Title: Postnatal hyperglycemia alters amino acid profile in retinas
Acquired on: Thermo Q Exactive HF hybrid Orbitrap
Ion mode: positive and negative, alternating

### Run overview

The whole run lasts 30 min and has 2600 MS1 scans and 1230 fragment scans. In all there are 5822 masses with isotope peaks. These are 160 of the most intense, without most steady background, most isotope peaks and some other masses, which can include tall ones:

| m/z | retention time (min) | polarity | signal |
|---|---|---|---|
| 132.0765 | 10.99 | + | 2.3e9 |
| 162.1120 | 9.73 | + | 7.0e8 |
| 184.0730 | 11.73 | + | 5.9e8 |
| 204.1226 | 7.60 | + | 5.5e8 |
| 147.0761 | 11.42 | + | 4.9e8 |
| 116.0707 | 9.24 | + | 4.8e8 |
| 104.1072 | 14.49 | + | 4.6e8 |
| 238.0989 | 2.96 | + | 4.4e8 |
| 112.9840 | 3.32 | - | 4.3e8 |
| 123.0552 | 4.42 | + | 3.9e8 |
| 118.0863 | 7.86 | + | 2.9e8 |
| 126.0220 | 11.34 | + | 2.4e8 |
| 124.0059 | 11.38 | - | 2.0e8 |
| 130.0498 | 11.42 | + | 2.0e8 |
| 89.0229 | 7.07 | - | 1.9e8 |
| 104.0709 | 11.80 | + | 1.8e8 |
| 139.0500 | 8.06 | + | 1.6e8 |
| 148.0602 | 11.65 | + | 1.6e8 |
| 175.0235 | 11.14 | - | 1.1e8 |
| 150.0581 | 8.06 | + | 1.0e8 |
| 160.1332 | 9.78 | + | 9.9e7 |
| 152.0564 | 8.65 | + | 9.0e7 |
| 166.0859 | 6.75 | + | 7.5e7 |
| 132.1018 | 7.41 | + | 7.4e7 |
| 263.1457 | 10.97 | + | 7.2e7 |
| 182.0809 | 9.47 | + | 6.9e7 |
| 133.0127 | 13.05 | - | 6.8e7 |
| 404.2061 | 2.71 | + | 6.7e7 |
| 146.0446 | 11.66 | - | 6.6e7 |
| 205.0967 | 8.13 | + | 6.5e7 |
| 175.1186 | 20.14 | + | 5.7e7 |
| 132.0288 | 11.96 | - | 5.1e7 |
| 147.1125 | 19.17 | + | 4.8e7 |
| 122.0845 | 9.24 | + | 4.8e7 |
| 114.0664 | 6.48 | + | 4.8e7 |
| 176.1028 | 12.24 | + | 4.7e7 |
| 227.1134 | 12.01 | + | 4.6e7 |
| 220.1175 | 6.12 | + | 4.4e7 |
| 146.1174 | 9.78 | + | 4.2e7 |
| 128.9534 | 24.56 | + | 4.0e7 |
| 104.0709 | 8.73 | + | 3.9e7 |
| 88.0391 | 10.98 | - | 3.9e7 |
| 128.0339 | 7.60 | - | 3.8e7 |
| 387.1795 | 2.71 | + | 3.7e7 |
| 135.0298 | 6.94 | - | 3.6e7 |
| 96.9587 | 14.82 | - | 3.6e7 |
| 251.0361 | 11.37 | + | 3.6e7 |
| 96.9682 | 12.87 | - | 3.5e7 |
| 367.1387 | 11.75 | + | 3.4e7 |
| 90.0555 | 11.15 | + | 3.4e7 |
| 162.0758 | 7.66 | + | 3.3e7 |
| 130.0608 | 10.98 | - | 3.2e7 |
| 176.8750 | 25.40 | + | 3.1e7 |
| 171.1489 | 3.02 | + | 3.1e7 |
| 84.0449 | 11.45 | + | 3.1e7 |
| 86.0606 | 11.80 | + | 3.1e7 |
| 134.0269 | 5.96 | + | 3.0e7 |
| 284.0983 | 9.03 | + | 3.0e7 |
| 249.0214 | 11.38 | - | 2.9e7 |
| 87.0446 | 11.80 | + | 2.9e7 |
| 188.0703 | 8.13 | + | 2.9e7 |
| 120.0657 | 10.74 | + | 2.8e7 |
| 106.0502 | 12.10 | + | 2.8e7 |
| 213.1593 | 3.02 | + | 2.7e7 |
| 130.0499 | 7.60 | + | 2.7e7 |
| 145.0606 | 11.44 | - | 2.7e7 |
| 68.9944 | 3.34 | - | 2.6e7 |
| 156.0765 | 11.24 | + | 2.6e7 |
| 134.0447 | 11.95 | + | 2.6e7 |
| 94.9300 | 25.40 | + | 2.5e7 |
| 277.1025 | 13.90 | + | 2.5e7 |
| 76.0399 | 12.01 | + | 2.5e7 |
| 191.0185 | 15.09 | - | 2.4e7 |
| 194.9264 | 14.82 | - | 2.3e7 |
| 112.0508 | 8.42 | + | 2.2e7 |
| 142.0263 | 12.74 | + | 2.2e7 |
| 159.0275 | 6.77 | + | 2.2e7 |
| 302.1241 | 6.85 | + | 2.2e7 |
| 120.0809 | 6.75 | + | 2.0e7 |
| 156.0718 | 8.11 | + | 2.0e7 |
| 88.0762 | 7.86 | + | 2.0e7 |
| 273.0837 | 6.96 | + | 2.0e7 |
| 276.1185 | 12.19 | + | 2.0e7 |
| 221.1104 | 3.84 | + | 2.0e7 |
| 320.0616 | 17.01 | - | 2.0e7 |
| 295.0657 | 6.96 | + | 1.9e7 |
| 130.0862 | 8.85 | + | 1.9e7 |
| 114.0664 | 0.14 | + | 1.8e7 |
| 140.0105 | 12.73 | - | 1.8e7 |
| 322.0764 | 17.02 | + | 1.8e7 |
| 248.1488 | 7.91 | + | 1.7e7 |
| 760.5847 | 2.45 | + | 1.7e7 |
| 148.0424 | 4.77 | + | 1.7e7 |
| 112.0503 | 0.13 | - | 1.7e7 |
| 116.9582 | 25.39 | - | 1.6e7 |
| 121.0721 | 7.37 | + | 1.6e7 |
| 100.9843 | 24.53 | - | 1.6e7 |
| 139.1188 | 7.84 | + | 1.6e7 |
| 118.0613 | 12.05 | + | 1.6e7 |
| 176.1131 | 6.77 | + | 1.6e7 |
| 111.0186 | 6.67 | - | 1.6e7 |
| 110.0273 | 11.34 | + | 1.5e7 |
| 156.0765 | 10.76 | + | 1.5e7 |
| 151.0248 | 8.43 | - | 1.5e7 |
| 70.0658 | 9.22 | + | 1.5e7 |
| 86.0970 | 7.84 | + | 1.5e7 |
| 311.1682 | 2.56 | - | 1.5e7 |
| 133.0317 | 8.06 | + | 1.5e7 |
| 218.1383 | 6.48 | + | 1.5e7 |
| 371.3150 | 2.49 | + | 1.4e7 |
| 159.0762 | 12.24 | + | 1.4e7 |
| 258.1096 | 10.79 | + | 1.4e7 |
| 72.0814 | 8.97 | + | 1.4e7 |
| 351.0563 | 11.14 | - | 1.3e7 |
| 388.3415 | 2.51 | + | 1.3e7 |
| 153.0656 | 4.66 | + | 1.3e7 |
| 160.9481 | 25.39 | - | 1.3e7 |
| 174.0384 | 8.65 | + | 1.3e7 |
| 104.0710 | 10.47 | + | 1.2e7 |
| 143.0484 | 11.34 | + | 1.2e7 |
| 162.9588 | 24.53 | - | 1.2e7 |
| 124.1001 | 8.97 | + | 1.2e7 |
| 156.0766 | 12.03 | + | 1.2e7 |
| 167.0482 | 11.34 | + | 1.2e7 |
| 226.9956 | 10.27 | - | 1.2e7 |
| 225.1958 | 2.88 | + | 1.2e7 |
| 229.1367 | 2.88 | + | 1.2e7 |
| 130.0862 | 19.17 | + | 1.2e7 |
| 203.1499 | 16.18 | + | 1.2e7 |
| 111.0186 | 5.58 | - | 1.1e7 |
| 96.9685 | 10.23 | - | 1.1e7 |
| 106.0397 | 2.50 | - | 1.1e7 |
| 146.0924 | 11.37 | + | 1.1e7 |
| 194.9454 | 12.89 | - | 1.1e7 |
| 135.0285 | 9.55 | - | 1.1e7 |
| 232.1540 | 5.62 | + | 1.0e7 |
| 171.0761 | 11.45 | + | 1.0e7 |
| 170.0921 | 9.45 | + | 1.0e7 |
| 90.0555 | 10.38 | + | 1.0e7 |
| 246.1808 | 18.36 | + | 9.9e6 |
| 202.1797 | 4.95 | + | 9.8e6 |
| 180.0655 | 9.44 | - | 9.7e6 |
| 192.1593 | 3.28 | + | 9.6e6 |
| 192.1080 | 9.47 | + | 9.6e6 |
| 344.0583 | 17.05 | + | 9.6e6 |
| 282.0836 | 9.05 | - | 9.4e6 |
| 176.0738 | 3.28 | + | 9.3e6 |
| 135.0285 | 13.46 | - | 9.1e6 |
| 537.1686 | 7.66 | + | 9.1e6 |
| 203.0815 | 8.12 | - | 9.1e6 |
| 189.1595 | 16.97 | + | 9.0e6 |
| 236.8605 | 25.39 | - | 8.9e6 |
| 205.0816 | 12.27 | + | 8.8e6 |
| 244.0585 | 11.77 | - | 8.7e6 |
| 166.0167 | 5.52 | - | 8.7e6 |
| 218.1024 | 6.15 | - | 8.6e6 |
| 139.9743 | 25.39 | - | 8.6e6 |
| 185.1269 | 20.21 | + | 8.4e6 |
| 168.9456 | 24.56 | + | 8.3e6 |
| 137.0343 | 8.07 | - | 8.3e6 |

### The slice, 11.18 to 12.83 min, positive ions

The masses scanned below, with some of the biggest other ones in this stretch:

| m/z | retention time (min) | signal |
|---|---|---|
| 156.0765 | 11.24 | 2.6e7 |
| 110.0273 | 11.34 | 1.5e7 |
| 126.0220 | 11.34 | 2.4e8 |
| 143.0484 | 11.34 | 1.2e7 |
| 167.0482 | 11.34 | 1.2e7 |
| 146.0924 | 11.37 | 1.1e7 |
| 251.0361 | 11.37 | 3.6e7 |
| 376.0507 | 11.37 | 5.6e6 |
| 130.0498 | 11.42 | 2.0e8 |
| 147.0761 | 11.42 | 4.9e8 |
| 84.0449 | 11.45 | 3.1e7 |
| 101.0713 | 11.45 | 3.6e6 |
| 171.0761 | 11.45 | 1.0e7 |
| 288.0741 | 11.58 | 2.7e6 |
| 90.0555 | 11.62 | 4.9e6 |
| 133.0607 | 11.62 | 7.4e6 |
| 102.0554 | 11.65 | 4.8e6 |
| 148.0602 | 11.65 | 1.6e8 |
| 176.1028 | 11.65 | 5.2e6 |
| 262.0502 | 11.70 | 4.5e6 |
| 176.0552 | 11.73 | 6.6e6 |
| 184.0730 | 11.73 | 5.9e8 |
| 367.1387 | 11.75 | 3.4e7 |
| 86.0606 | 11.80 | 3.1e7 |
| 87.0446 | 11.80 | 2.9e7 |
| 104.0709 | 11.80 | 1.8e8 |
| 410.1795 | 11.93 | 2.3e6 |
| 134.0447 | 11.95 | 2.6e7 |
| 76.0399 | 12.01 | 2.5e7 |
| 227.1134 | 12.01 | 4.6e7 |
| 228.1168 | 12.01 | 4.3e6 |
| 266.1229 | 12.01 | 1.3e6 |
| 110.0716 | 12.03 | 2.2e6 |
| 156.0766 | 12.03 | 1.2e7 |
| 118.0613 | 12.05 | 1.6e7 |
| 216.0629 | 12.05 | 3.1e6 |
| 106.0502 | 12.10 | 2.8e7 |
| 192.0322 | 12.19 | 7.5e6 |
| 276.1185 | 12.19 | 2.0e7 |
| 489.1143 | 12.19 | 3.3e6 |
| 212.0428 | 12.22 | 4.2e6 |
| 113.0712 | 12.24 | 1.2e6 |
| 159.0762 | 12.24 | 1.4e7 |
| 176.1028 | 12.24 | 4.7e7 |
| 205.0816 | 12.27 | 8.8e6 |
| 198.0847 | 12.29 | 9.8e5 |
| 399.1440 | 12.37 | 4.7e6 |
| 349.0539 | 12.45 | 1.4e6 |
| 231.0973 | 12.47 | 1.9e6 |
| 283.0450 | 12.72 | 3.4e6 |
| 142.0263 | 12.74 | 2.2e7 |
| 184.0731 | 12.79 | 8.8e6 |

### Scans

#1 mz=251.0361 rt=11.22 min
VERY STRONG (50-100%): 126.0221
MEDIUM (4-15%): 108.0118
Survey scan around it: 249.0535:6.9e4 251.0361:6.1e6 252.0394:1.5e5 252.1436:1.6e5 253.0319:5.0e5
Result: The ion is C4H15N2O6S2+. Confidence 0.94.
Peaks:
- 108.0118 C2H6NO2S+
- 126.0221 C2H8NO3S+

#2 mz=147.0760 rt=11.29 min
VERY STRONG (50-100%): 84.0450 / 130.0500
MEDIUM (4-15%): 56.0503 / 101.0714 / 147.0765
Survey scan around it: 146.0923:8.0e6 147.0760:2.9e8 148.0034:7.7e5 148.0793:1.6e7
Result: Level 2: Glutamine | C5H10N2O3 | [M+H]+ | N=C(O)CCC(N)C(=O)O. Belongs to Organic acids and derivatives > Carboxylic acids and derivatives.
Peaks:
- 56.0503 C3H6N+
- 84.0450 C4H6NO+
- 101.0714 C4H9N2O+
- 130.0500 C5H8NO3+
- 147.0765 precursor

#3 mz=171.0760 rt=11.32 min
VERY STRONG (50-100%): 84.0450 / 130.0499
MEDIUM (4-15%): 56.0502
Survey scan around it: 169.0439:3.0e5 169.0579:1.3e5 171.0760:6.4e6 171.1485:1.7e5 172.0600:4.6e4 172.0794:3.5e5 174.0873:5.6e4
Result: The ion is C7H11N2O3+. Confidence 1.00.
Peaks:
- 56.0502 C3H6N+
- 84.0450 C4H6NO+
- 130.0499 C5H8NO3+

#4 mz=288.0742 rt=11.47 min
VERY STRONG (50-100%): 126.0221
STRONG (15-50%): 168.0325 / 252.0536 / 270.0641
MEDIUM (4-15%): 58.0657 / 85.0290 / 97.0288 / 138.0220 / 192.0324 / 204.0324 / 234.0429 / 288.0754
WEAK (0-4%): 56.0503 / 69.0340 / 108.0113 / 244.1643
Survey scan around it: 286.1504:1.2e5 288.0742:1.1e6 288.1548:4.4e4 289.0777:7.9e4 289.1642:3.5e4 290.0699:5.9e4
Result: C8H18NO8S+; most likely C8H17NO8S as [M+H]+. No structure assigned. Confidence 0.96.
Peaks:
- 58.0657 C3H8N+
- 85.0290 C4H5O2+
- 97.0288 C5H5O2+
- 126.0221 C2H8NO3S+
- 138.0220 C3H8NO3S+
- 168.0325 C4H10NO4S+
- 192.0324 C6H10NO4S+
- 204.0324 C7H10NO4S+
- 234.0429 C8H12NO5S+
- 252.0536 C8H14NO6S+
- 270.0641 C8H16NO7S+
- 288.0754 precursor
Chance of each structure for C8H17NO8S [M+H]+:
- O=C(CNCCS(=O)(=O)O)C(O)C(O)C(O)CO (0.24)
- O=CC(NCCS(=O)(=O)O)C(O)C(O)C(O)CO (in silico) (0.12)
- other (0.64)

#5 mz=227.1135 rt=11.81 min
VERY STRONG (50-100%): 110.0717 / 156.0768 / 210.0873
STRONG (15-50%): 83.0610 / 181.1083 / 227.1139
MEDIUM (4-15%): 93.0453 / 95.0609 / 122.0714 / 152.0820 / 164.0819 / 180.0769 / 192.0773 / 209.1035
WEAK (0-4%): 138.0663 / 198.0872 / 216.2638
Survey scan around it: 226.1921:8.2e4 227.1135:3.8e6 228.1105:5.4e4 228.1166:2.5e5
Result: Putatively Carnosine (C9H14N4O3, [M+H]+): NCCC(O)=NC(Cc1cnc[nH]1)C(=O)O. Compound class: Peptidomimetics.
Peaks:
- 83.0610 C4H7N2+ from *Cc1cnc[nH]1
- 93.0453 C5H5N2+
- 95.0609 C5H7N2+
- 110.0717 C5H8N3+ histidine immonium
- 122.0714 C6H8N3+
- 138.0663 C6H8N3O+
- 152.0820 C7H10N3O+
- 156.0768 C6H10N3O2+
- 164.0819 C8H10N3O+
- 180.0769 C8H10N3O2+
- 181.1083 C8H13N4O+
- 192.0773 C9H10N3O2+
- 198.0872 C8H12N3O3+
- 209.1035 C9H13N4O2+
- 210.0873 C9H12N3O3+
- 227.1139 precursor

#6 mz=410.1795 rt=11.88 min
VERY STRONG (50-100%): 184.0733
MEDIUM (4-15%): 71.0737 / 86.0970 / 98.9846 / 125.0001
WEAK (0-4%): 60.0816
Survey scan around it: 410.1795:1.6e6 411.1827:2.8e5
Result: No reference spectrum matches. No formula scored well. Fragments with one fitting formula: 86.0970 C5H12N+.

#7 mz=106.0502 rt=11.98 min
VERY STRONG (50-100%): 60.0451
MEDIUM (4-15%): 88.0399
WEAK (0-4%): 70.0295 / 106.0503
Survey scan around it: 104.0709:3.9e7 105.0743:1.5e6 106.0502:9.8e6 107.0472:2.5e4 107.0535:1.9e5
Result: Best structure, with high confidence: SERINE, NC(CO)C(=O)O (C3H7NO3, [M+H]+). Confidence 0.92. Class: Carboxylic acids and derivatives.
Peaks:
- 60.0451 C2H6NO+
- 88.0399 C3H6NO2+
- 106.0503 precursor
Chance of each structure for C3H7NO3 [M+H]+:
- SERINE, NC(CO)C(=O)O (0.92)
- other (0.08)

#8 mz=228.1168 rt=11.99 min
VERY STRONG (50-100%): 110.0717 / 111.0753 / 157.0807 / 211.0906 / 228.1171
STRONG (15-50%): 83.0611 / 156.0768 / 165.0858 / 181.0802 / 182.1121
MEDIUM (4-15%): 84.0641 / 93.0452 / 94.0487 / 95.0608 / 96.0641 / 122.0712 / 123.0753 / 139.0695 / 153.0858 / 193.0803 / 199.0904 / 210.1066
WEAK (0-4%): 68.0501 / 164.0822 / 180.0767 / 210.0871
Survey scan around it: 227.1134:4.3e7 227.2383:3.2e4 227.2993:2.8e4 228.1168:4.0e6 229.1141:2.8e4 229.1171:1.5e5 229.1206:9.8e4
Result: The ion is C9H15N4O3+. What was isolated is the M+1 isotope of that ion.

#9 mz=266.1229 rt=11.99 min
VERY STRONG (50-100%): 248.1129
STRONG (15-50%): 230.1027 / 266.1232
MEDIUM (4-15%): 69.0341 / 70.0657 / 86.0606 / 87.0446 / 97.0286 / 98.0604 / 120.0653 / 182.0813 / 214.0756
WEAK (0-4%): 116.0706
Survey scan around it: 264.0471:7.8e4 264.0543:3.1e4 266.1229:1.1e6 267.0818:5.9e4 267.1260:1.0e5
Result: C10H20NO7+; most likely C10H19NO7 as [M+H]+. No structure assigned. Confidence 0.96. Class: Carboxylic acids and derivatives.
Peaks:
- 69.0341 C4H5O+
- 70.0657 C4H8N+
- 86.0606 C4H8NO+
- 87.0446 C4H7O2+
- 97.0286 C5H5O2+
- 98.0604 C5H8NO+
- 120.0653 C4H10NO3+
- 182.0813 C9H12NO3+
- 230.1027 C10H16NO5+
- 248.1129 C10H18NO6+
- 266.1232 precursor
Chance of each structure for C10H19NO7 [M+H]+:
- 1-[(3-carboxypropyl)amino]-1-deoxy-fructofuranose, O=C(O)CCCNCC1(O)OC(CO)C(O)C1O (0.12)
- O=C(O)CCCNCC1(O)OCC(O)C(O)C1O (0.08)
- O=C(O)CCCNCC(=O)C(O)C(O)C(O)CO (0.06)
- O=CC(NCCCC(=O)O)C(O)C(O)C(O)CO (in silico) (0.03)
- other (0.71)

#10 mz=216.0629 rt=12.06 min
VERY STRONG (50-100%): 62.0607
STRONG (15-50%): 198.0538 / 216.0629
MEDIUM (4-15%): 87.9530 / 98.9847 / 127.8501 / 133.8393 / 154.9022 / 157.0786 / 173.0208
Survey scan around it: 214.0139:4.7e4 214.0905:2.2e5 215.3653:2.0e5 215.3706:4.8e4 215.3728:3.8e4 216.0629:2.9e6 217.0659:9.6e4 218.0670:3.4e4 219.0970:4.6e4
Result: [M+H]+ of C5H14NO6P, probably glycerol-3-phosphoethanolamine, NCCOP(=O)(O)OCC(O)CO. Confidence 0.85. Class: Glycerophospholipids.
Peaks:
- 62.0607 C2H8NO+
- 98.9847 H4O4P+
- 173.0208 C3H10O6P+
- 198.0538 C5H13NO5P+
- 216.0629 precursor
Chance of each structure for C5H14NO6P [M+H]+:
- glycerol-3-phosphoethanolamine, NCCOP(=O)(O)OCC(O)CO (0.85)
- other (0.15)

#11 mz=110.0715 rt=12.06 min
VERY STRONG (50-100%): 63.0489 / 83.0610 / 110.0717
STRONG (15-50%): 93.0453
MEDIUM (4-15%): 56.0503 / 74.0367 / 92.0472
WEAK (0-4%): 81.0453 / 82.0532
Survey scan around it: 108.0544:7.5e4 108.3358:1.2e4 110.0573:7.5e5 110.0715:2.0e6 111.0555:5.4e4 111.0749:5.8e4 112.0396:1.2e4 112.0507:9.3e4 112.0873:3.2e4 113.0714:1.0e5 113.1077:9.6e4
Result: This mass peaks at the same time as that of scan 5, whose fragments include this mass, so it may be a piece broken off in the ion source. Going by this scan only: C5H8N3+; most likely C5H7N3 as [M+H]+. No structure assigned. Confidence 0.85.
Peaks:
- 56.0503 C3H6N+
- 81.0453 C4H5N2+
- 83.0610 C4H7N2+
- 93.0453 C5H5N2+
- 110.0717 precursor

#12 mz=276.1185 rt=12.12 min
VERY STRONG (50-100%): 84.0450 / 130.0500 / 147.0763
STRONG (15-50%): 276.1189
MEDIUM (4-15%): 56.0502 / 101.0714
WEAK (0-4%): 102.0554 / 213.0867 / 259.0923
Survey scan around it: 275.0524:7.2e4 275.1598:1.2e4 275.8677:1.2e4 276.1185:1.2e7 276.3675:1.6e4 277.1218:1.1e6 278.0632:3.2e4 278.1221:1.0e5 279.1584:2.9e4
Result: The ion is C10H18N3O6+. Confidence 1.00. Class: Carboxylic acids and derivatives.
Peaks:
- 56.0502 C3H6N+
- 84.0450 C4H6NO+
- 101.0714 C4H9N2O+
- 130.0500 C5H8NO3+
- 147.0763 C5H11N2O3+
- 276.1189 precursor

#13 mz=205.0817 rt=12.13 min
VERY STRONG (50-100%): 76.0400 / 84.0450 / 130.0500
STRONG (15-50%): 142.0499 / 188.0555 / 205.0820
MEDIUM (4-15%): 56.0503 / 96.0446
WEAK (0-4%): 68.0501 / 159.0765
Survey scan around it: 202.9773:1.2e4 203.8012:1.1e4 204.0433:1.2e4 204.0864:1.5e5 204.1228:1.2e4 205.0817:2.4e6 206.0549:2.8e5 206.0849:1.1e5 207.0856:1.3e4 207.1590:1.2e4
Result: C7H12N2O5, seen as [M+H]+. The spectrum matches Glutamylglycine, C(=O)(O)CNC(=O)CCC(N)C(=O)O (MSI level 2).
Peaks:
- 56.0503 C3H6N+
- 68.0501 C4H6N+
- 76.0400 C2H6NO2+
- 84.0450 C4H6NO+
- 96.0446 C5H6NO+
- 130.0500 C5H8NO3+
- 142.0499 C6H8NO3+
- 159.0765 C6H11N2O3+
- 188.0555 C7H10NO5+
- 205.0820 precursor

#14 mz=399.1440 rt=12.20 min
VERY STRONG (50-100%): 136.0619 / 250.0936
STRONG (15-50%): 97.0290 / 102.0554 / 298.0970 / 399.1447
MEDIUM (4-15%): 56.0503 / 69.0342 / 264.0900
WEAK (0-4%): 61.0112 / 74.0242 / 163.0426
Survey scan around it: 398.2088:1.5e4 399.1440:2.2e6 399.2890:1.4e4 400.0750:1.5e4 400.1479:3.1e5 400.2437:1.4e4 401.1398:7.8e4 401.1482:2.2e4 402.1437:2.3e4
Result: [M]+, C15H23N6O5S, C[S+](CCC(N)C(=O)O)CC1OC(n2cnc3c(N)ncnc32)C(O)C1O, S-adenosyl-L-methionine [level 2]. Class: Nucleosides, nucleotides, and analogues / 5-deoxyribonucleosides.
Peaks:
- 56.0503 C3H6N+
- 61.0112 C2H5S+
- 69.0342 C4H5O+
- 74.0242 C2H4NO2+
- 97.0290 C5H5O2+
- 102.0554 C4H8NO2+ from *CCC(N)C(=O)O
- 136.0619 C5H6N5+ protonated adenine
- 163.0426 C6H11O3S+
- 250.0936 C10H12N5O3+ from *CC1OC(n2cnc3c(N)ncnc32)C(O)C1O
- 264.0900 C10H18NO5S+
- 298.0970 C11H16N5O3S+
- 399.1447 precursor

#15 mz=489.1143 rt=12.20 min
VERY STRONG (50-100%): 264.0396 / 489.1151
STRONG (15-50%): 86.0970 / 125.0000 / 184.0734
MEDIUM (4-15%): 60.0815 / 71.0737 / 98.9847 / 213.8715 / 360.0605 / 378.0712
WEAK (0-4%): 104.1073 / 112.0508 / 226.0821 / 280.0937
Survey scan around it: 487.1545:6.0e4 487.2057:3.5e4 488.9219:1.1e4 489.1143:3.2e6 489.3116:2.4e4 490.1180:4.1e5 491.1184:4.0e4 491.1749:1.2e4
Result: C14H27N4O11P2, seen as [M]+. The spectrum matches Citicoline, C[N+](C)(C)CCOP(=O)(O)OP(=O)(O)OCC1OC(n2ccc(N)nc2=O)C(O)C1O (MSI level 2).
Peaks:
- 60.0815 C3H10N+ protonated trimethylamine
- 86.0970 C5H12N+
- 98.9847 H4O4P+
- 104.1073 C5H14NO+ choline
- 112.0508 C4H6N3O+ from *n1ccc(N)nc1=O
- 125.0000 C2H6O4P+
- 184.0734 C5H15NO4P+ phosphocholine head group
- 226.0821 C9H12N3O4+ from *CC1OC(n2ccc(N)nc2=O)C(O)C1O
- 264.0396 C5H16NO7P2+
- 280.0937 C12H14N3O5+
- 489.1151 precursor

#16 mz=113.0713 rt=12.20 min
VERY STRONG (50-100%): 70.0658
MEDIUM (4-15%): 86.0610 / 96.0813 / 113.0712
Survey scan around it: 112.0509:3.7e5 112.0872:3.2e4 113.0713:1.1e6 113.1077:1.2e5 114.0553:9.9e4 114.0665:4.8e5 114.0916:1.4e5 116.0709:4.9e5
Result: C5H9N2O+; most likely C5H8N2O as [M+H]+. No structure assigned. Confidence 0.98.
Peaks:
- 70.0658 C4H8N+
- 86.0610 C4H8NO+
- 113.0712 precursor

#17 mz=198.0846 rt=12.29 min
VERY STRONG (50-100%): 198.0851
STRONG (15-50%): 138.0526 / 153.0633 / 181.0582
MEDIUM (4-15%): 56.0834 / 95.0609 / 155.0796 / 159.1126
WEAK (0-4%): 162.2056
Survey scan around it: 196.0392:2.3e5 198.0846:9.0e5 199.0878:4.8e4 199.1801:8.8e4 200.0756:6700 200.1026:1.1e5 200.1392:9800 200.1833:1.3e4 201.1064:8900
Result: [M+Na]+ of C6H13N3O3, probably Citrulline, NC(=O)NCCCC(N)C(=O)O. Confidence 0.87. Class: Carboxylic acids and derivatives.
Peaks:
- 95.0609 C5H7N2+
- 138.0526 C5H9NNaO2+
- 153.0633 C5H10N2NaO2+
- 155.0796 C5H12N2NaO2+
- 181.0582 C6H10N2NaO3+
- 198.0851 precursor
Chance of each structure for C6H13N3O3 [M+Na]+:
- Citrulline, NC(=O)NCCCC(N)C(=O)O (0.87)
- other (0.13)

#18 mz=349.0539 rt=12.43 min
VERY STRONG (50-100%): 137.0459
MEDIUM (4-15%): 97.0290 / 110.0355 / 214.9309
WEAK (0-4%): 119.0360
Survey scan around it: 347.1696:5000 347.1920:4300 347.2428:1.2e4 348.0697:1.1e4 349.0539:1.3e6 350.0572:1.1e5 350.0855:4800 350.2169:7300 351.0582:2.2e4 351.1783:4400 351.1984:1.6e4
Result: Inosine-5'-monophosphate, C10H13N4O8P, [M+H]+, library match (level 2). SMILES O=c1[nH]cnc2c1ncn2C1OC(COP(=O)(O)O)C(O)C1O.
Peaks:
- 97.0290 C5H5O2+
- 110.0355 C4H4N3O+
- 119.0360 C5H3N4+
- 137.0459 C5H5N4O+ from *n1cnc2c(=O)[nH]cnc21

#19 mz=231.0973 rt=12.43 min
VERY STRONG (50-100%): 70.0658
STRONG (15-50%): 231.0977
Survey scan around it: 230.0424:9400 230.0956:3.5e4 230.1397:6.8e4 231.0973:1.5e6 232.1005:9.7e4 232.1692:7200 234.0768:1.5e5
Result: The ion is C9H15N2O5+. Confidence 0.96.
Peaks:
- 70.0658 C4H8N+
- 231.0977 precursor

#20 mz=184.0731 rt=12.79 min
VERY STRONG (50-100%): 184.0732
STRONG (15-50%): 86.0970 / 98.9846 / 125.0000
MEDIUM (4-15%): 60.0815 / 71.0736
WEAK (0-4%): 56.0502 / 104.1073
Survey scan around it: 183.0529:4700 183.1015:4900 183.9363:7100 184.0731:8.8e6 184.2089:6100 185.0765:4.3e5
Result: The ion is C5H15NO4P+. Confidence 1.00.
Peaks:
- 60.0815 C3H10N+
- 86.0970 C5H12N+
- 98.9846 H4O4P+
- 104.1073 C5H14NO+
- 125.0000 C2H6O4P+
- 184.0732 precursor

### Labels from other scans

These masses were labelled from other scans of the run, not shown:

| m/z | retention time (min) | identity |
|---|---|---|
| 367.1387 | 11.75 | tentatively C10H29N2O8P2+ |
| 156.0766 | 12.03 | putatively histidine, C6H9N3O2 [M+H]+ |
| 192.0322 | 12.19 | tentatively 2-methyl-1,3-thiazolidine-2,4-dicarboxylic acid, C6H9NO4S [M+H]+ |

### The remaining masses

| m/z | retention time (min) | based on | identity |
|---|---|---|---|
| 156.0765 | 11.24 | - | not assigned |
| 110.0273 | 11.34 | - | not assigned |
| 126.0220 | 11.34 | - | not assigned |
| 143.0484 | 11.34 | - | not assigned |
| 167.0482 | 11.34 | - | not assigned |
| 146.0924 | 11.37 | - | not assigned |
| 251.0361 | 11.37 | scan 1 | C4H15N2O6S2+ |
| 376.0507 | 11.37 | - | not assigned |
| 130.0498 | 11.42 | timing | probably [M+H-NH3]+ of the molecule that gives 147.0761 (putatively Glutamine) |
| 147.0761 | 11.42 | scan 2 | putatively Glutamine, C5H10N2O3 [M+H]+ |
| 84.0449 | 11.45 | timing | probably an in-source fragment of the molecule that gives 147.0761 (putatively Glutamine) |
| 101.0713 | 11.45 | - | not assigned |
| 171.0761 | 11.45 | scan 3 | C7H11N2O3+ |
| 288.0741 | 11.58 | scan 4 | probably C8H17NO8S [M+H]+ |
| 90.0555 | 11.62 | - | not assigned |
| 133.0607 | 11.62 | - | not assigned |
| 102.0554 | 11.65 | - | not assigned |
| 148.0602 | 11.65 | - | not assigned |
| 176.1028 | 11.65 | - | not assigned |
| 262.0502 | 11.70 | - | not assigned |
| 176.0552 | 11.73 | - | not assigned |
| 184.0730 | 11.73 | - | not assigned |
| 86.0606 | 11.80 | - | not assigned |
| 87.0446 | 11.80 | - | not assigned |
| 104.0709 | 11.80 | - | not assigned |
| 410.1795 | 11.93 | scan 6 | not assigned |
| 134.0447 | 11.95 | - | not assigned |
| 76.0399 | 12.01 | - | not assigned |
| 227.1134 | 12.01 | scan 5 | putatively Carnosine, C9H14N4O3 [M+H]+ |
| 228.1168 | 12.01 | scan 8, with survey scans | probably an isotope peak of 227.1134 |
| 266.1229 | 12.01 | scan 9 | probably C10H19NO7 [M+H]+ |
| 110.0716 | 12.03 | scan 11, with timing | C5H8N3+, probably an in-source fragment of the molecule that gives 227.1134 (putatively Carnosine) |
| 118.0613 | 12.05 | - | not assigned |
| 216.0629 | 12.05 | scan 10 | likely glycerol-3-phosphoethanolamine, C5H14NO6P [M+H]+ |
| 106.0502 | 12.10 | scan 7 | SERINE, C3H7NO3 [M+H]+ |
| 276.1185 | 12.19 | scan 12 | C10H18N3O6+ |
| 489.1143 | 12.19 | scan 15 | putatively Citicoline, C14H27N4O11P2 [M]+ |
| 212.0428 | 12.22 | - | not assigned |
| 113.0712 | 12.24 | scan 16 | probably C5H8N2O [M+H]+ |
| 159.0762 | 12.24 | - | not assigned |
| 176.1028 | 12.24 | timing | probably [M+H]+ of the molecule that gives 198.0847 (likely Citrulline) |
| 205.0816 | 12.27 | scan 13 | putatively Glutamylglycine, C7H12N2O5 [M+H]+ |
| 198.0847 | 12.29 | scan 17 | likely Citrulline, C6H13N3O3 [M+Na]+ |
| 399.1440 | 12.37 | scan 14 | putatively S-adenosyl-L-methionine, C15H23N6O5S [M]+ |
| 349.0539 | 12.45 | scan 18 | putatively Inosine-5'-monophosphate, C10H13N4O8P [M+H]+ |
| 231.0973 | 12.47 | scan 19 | C9H15N2O5+ |
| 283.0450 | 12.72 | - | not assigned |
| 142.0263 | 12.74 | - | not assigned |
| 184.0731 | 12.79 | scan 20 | C5H15NO4P+ |

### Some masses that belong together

- At 11.42 min, 3 masses probably come from one molecule, putatively Glutamine (C5H10N2O3): 147.0761 [M+H]+, 130.0498 [M+H-NH3]+ and 84.0449 fragment.
- At 12.01 min, 2 masses probably come from one molecule, putatively Carnosine (C9H14N4O3): 227.1134 [M+H]+ and 110.0716 fragment.
- At 12.29 min, 2 masses probably come from one molecule, likely Citrulline (C6H13N3O3): 198.0847 [M+Na]+ and 176.1028 [M+H]+.